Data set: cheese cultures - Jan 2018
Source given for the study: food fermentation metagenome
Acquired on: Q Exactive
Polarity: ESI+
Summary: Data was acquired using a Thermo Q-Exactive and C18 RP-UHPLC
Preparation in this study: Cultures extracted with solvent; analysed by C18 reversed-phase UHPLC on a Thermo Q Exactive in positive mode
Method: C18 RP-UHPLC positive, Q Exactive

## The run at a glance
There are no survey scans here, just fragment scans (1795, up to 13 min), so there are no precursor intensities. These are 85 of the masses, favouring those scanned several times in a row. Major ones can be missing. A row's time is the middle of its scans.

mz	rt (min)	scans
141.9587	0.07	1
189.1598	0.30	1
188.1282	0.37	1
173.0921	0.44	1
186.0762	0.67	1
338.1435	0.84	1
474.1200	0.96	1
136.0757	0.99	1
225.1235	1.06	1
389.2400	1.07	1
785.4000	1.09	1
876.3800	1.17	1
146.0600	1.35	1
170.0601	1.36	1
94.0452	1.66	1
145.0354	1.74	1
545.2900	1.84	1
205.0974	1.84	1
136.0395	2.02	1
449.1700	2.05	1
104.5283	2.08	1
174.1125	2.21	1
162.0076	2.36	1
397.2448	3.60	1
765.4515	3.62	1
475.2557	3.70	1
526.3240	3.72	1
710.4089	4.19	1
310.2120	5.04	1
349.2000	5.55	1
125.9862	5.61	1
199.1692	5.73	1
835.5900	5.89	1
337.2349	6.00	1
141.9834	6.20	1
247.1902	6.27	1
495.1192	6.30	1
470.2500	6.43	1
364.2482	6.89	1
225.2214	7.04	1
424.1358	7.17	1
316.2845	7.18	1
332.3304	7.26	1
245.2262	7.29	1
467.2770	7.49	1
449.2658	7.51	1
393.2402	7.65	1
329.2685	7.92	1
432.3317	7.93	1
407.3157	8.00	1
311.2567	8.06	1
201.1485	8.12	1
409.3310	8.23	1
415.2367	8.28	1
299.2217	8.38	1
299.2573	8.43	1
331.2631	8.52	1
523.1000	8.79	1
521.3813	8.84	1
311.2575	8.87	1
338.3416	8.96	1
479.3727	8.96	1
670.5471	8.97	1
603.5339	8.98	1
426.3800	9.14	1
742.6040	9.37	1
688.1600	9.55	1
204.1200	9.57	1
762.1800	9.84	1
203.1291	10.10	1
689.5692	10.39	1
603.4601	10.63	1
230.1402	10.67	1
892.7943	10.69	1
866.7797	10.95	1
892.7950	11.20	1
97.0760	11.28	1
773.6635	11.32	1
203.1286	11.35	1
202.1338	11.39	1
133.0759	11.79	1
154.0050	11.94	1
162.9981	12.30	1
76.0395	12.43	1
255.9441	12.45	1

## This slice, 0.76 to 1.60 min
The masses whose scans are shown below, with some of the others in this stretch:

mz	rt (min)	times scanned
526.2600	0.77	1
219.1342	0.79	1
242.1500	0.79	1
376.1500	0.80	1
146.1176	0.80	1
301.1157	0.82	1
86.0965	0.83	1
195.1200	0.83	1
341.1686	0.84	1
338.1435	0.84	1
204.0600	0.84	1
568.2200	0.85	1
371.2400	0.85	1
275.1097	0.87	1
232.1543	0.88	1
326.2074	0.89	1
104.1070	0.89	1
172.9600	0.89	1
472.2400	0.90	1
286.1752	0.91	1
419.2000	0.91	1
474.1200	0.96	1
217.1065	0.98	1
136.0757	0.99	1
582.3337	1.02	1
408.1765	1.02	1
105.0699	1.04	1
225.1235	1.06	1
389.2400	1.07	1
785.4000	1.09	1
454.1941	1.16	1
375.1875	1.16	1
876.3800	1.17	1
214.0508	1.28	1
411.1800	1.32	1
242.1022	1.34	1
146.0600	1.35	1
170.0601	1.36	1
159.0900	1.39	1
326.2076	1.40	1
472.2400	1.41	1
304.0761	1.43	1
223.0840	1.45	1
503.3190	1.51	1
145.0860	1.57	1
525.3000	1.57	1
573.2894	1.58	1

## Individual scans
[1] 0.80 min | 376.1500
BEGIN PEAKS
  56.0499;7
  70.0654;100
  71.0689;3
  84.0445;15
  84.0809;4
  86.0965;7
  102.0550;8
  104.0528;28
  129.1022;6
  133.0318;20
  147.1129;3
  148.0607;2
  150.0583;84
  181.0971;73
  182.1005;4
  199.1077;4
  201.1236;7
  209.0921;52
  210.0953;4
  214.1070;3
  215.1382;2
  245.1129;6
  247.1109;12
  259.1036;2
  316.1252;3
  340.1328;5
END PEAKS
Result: By mass alone: 129.1022 C6H13N2O+, 102.0550 C4H8NO2+, 86.0965 C5H12N+, 84.0445 C4H6NO+, 70.0654 C4H8N+, 56.0499 C3H6N+. Possible markers: 70.0654 (proline immonium). No confident formula. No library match.

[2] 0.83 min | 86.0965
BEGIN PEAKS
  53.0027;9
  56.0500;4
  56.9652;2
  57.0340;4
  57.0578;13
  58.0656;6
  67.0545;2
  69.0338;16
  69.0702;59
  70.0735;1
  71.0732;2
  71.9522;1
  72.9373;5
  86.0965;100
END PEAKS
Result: Ion C5H12N+, likely [M+H]+ of C5H11N; structure open. Estimated probability 0.80.
Assigned peaks:
- 56.0500 C3H6N+
- 58.0656 C3H8N+
- 69.0702 C5H9+
- 86.0965 C5H12N+ (precursor)
Ranked candidates for C5H11N [M+H]+:
- Piperidine, C1CCNCC1 8%
- pentan-2-imine, CCCC(C)=N 4%
- 2-Methylpyrrolidine, CC1CCCN1 3%
- other 85%

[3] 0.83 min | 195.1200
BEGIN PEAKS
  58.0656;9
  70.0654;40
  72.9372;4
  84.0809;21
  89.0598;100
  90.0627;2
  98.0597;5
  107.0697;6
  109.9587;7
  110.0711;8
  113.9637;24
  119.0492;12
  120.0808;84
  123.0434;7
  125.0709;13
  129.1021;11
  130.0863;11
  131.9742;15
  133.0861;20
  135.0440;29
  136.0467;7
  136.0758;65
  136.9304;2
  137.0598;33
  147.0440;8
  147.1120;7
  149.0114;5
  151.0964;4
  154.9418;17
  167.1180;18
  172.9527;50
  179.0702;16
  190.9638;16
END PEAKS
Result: By mass alone: 129.1021 C6H13N2O+, 84.0809 C5H10N+, 70.0654 C4H8N+. Possible markers: 84.0809 (lysine or pipecolate immonium), 70.0654 (proline immonium). No confident formula. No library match.

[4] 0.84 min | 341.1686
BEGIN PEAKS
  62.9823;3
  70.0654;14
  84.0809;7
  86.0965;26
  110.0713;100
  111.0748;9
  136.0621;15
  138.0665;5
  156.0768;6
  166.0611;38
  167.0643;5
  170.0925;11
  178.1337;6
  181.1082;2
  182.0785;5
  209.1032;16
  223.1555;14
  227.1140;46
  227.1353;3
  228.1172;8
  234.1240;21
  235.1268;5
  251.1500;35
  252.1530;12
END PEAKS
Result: By mass alone: 170.0925 C7H12N3O2+, 156.0768 C6H10N3O2+, 138.0665 C6H8N3O+, 110.0713 C5H8N3+, 86.0965 C5H12N+, 84.0809 C5H10N+, 70.0654 C4H8N+. Possible markers: 110.0713 (histidine immonium), 86.0965 (leucine or isoleucine immonium). No confident formula. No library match.

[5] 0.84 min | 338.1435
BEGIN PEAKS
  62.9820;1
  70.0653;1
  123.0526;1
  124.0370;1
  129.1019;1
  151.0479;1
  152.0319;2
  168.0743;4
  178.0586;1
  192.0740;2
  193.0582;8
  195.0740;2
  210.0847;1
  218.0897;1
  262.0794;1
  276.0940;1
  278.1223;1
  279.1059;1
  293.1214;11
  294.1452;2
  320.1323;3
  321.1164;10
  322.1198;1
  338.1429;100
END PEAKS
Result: [M+Na]+ of C12H21N5O5; a weak lead is N2-Acetyl-glutaminyl-glutamamide, CC(=O)NC(CCC(N)=O)C(=O)NC(CCC(N)=O)C(N)=O or something close to it. Estimated probability 0.52. Class: Carboxylic acids and derivatives.
Assigned peaks:
- 70.0653 C4H8N+
- 123.0526 C4H8N2NaO+
- 124.0370 C4H7NNaO2+
- 129.1019 C6H13N2O+
- 151.0479 C5H8N2NaO2+
- 152.0319 C5H7NNaO3+
- 168.0743 C5H11N3NaO2+
- 178.0586 C6H9N3NaO2+
- 192.0740 C7H11N3NaO2+
- 193.0582 C7H10N2NaO3+
- 195.0740 C7H12N2NaO3+
- 210.0847 C7H13N3NaO3+
- 218.0897 C9H13N3NaO2+
- 262.0794 C10H13N3NaO4+
- 278.1223 C10H17N5NaO3+
- 279.1059 C10H16N4NaO4+
- 293.1214 C11H18N4NaO4+
- 320.1323 C12H19N5NaO4+
- 321.1164 C12H18N4NaO5+
- 338.1429 C12H21N5NaO5+ (precursor)
Ranked candidates for C12H21N5O5 [M+Na]+:
- N2-Acetyl-glutaminyl-glutamamide, CC(=O)NC(CCC(N)=O)C(=O)NC(CCC(N)=O)C(N)=O 45%
- other 55%

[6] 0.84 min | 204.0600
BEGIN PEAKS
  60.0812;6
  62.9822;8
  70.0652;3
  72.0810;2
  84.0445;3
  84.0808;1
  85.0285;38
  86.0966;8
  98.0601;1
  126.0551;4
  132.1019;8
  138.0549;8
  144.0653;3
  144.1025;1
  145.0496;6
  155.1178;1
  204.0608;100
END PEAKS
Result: By mass alone: 138.0549 C7H8NO2+, 126.0551 C6H8NO2+. No confident formula. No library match.

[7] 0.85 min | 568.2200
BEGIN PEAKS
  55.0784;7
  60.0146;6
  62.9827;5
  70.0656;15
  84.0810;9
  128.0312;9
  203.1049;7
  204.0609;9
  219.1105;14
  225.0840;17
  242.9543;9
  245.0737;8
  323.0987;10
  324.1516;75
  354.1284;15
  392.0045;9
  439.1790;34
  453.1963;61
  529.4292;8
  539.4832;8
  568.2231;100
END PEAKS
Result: Precursor loses C5H7NO3 to 439.1790. By mass alone: 84.0810 C5H10N+, 70.0656 C4H8N+. Possible markers: 70.0656 (proline immonium). No confident formula. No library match.

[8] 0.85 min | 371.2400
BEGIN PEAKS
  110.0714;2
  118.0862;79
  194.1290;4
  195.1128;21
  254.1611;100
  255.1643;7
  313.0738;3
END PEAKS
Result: By mass alone: 118.0862 C5H12NO2+. No confident formula. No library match.

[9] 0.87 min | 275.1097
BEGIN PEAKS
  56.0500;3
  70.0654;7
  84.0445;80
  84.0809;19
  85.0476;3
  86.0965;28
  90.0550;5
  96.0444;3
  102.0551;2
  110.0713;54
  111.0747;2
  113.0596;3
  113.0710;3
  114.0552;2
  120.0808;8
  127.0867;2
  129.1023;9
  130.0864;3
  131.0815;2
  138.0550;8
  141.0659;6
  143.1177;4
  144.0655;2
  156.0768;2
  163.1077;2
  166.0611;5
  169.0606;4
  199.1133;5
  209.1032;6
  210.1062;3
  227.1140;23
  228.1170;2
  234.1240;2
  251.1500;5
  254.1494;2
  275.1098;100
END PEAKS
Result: By mass alone: 169.0606 C7H9N2O3+, 143.1177 C7H15N2O+, 141.0659 C6H9N2O2+, 138.0550 C7H8NO2+, 129.1023 C6H13N2O+, 120.0808 C8H10N+, 110.0713 C5H8N3+, 90.0550 C3H8NO2+, 86.0965 C5H12N+, 84.0809 C5H10N+, 84.0445 C4H6NO+, 70.0654 C4H8N+. Possible markers: 110.0713 (histidine immonium), 86.0965 (leucine or isoleucine immonium), 84.0809 (lysine or pipecolate immonium). Tentative formulas, best first: C8H15N6O5+, score 0.26. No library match.

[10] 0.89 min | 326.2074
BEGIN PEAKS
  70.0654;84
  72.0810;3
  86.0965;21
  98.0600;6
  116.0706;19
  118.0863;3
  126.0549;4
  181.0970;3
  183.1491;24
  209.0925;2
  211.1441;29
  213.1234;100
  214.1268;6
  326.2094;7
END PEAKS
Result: [M+H]+ of C16H27N3O4; a weak lead is Ile-Pro-Pro, CCC(C)C(N)C(=O)N1CCCC1C(=O)N1CCCC1C(=O)O or something close to it. Estimated probability 0.57. Class: Polypeptides.
Assigned peaks:
- 70.0654 C4H8N+
- 86.0965 C5H12N+
- 98.0600 C5H8NO+
- 116.0706 C5H10NO2+
- 126.0549 C6H8NO2+
- 183.1491 C10H19N2O+
- 211.1441 C11H19N2O2+
- 213.1234 C10H17N2O3+
- 326.2094 C16H28N3O4+ (precursor)

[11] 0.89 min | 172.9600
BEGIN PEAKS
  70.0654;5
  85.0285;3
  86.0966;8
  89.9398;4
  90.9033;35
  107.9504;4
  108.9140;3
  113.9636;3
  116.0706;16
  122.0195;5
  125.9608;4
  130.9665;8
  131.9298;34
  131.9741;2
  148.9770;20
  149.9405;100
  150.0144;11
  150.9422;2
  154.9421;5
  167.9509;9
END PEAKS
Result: Likely inorganic or metal-containing ion. Estimated probability 0.80.

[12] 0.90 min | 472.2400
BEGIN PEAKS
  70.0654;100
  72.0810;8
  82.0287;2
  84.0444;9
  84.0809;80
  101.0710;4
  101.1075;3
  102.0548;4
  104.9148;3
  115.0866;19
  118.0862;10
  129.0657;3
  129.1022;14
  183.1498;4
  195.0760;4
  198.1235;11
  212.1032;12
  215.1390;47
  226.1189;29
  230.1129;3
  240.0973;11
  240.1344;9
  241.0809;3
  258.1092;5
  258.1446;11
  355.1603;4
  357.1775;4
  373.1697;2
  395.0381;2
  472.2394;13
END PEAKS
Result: Ion C20H34N5O8+, likely [M+H]+ of C20H33N5O8; structure open. This scan alone may not settle the call. Estimated probability 0.92.
Assigned peaks:
- 70.0654 C4H8N+
- 72.0810 C4H10N+
- 84.0444 C4H6NO+
- 84.0809 C5H10N+
- 102.0548 C4H8NO2+
- 115.0866 C5H11N2O+
- 118.0862 C5H12NO2+
- 129.1022 C6H13N2O+
- 183.1498 C10H19N2O+
- 195.0760 C9H11N2O3+
- 198.1235 C9H16N3O2+
- 212.1032 C9H14N3O3+
- 215.1390 C10H19N2O3+
- 226.1189 C10H16N3O3+
- 240.0973 C10H14N3O4+
- 240.1344 C11H18N3O3+
- 258.1092 C10H16N3O5+
- 258.1446 C11H20N3O4+
- 355.1603 C15H23N4O6+
- 472.2394 C20H34N5O8+ (precursor)
Ranked candidates for C20H33N5O8 [M+H]+:
- CCC(C)C(NC(=O)C(CCC(=O)O)NC(=O)C1CCCN1)C(=O)NC(CC(N)=O)C(=O)O (in silico) 7%
- CC(C)CC(NC(=O)C(CCC(=O)O)NC(=O)C1CCCN1)C(=O)NC(CC(N)=O)C(=O)O (in silico) 6%
- other 87%

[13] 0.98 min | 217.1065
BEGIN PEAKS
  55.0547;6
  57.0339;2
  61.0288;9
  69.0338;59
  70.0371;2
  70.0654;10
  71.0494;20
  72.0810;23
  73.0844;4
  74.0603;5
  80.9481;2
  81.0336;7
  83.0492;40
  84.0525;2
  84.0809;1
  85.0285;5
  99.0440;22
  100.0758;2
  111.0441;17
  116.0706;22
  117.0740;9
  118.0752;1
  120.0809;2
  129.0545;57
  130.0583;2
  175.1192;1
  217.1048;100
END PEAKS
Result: Precursor loses C6H10O4 to 71.0494, C6H10O5 to 55.0547. By mass alone: 129.0545 C6H9O3+, 111.0441 C6H7O2+, 99.0440 C5H7O2+, 85.0285 C4H5O2+, 83.0492 C5H7O+, 81.0336 C5H5O+, 74.0603 C3H8NO+, 72.0810 C4H10N+, 71.0494 C4H7O+, 70.0654 C4H8N+, 69.0338 C4H5O+, 61.0288 C2H5O2+, 55.0547 C4H7+. Possible markers: 70.0654 (proline immonium). No confident formula. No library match.

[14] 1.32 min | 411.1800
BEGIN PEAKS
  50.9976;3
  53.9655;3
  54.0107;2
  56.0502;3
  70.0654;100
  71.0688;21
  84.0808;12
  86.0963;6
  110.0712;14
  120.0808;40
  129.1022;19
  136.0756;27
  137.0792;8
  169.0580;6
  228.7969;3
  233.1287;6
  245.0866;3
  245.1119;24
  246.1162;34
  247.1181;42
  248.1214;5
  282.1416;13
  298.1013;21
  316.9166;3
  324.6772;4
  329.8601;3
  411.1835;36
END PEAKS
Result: By mass alone: 136.0756 C8H10NO+, 129.1022 C6H13N2O+, 120.0808 C8H10N+, 110.0712 C5H8N3+, 86.0963 C5H12N+, 84.0808 C5H10N+, 70.0654 C4H8N+. Possible markers: 136.0756 (tyrosine immonium), 120.0808 (phenylalanine immonium), 70.0654 (proline immonium). No confident formula. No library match.

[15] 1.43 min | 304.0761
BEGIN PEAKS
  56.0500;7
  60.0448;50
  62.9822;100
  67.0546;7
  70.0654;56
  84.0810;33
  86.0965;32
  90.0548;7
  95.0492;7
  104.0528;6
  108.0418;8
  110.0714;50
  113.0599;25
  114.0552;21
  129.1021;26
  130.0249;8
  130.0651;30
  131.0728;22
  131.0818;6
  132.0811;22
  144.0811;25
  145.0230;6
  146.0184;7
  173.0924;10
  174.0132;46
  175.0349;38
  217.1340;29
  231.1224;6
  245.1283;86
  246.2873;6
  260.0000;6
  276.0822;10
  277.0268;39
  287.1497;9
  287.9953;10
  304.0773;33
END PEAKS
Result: Precursor loses CO to 276.0822. By mass alone: 173.0924 C7H13N2O3+, 144.0811 C10H10N+, 132.0811 C9H10N+, 131.0818 C5H11N2O2+, 130.0651 C9H8N+, 114.0552 C5H8NO2+, 110.0714 C5H8N3+, 95.0492 C6H7O+, 90.0548 C3H8NO2+, 86.0965 C5H12N+, 84.0810 C5H10N+, 70.0654 C4H8N+, 67.0546 C5H7+, 60.0448 C2H6NO+, 56.0500 C3H6N+. Possible markers: 130.0651 (indole methylene), 110.0714 (histidine immonium), 86.0965 (leucine or isoleucine immonium). No confident formula. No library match.

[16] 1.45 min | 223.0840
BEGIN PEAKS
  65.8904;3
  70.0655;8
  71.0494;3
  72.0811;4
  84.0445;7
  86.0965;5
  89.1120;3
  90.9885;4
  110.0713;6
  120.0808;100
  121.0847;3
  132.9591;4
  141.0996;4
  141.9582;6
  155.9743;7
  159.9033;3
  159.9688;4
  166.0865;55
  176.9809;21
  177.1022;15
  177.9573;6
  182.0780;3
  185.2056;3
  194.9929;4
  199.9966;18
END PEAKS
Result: By mass alone: 120.0808 C8H10N+, 110.0713 C5H8N3+, 86.0965 C5H12N+, 84.0445 C4H6NO+, 70.0655 C4H8N+. Possible markers: 120.0808 (phenylalanine immonium). No confident formula. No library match.

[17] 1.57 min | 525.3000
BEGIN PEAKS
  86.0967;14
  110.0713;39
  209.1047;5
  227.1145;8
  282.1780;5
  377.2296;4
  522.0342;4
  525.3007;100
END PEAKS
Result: Ion C22H42N6NaO7+, likely [M+Na]+ of C22H42N6O7; structure open. This ion alone may not settle the call. Estimated probability 0.90.
Assigned peaks:
- 86.0967 C5H12N+
- 110.0713 C5H8N3+
- 227.1145 C9H15N4O3+
- 525.3007 C22H42N6NaO7+ (precursor)

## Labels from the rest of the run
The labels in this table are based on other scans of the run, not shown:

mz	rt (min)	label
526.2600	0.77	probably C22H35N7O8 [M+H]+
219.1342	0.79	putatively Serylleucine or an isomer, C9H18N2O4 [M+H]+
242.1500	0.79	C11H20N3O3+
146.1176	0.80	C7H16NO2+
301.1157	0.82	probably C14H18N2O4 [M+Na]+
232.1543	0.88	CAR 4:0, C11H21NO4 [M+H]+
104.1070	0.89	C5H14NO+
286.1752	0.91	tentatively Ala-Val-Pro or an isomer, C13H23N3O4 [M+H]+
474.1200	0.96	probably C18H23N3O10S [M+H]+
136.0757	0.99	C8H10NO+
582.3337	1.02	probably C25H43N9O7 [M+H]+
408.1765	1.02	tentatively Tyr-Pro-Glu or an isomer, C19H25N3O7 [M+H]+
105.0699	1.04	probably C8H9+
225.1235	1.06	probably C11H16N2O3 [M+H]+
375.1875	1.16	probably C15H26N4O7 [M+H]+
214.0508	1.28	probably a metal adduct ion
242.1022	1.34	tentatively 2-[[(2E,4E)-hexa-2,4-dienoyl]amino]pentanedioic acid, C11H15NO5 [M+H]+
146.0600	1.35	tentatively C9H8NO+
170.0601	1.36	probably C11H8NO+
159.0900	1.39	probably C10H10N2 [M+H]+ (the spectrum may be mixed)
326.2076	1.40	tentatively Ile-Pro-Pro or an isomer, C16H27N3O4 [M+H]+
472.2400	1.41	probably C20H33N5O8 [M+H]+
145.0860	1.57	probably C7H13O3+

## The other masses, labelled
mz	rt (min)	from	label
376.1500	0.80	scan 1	unlabelled
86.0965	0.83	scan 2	probably C5H11N [M+H]+
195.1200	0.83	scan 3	unlabelled
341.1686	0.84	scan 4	unlabelled
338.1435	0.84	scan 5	tentatively N2-Acetyl-glutaminyl-glutamamide or an isomer, C12H21N5O5 [M+Na]+
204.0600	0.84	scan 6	unlabelled
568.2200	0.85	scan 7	unlabelled
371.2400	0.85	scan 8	unlabelled
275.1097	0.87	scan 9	unlabelled
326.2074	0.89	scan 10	tentatively Ile-Pro-Pro or an isomer, C16H27N3O4 [M+H]+
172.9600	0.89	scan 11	probably an inorganic or metal-containing ion
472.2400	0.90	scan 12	probably C20H33N5O8 [M+H]+
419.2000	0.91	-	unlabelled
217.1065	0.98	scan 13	unlabelled
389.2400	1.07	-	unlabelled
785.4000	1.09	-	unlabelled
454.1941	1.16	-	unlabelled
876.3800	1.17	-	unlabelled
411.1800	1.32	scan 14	unlabelled
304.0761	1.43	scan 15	unlabelled
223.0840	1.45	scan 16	unlabelled
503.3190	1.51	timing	probably [M+H]+ of the molecule that gives 525.3000 (C22H42N6O7)
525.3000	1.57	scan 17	probably C22H42N6O7 [M+Na]+
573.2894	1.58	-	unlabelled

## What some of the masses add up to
- At 1.57 min, 2 masses probably come from one molecule, C22H42N6O7: 525.3000 [M+Na]+ and 503.3190 [M+H]+.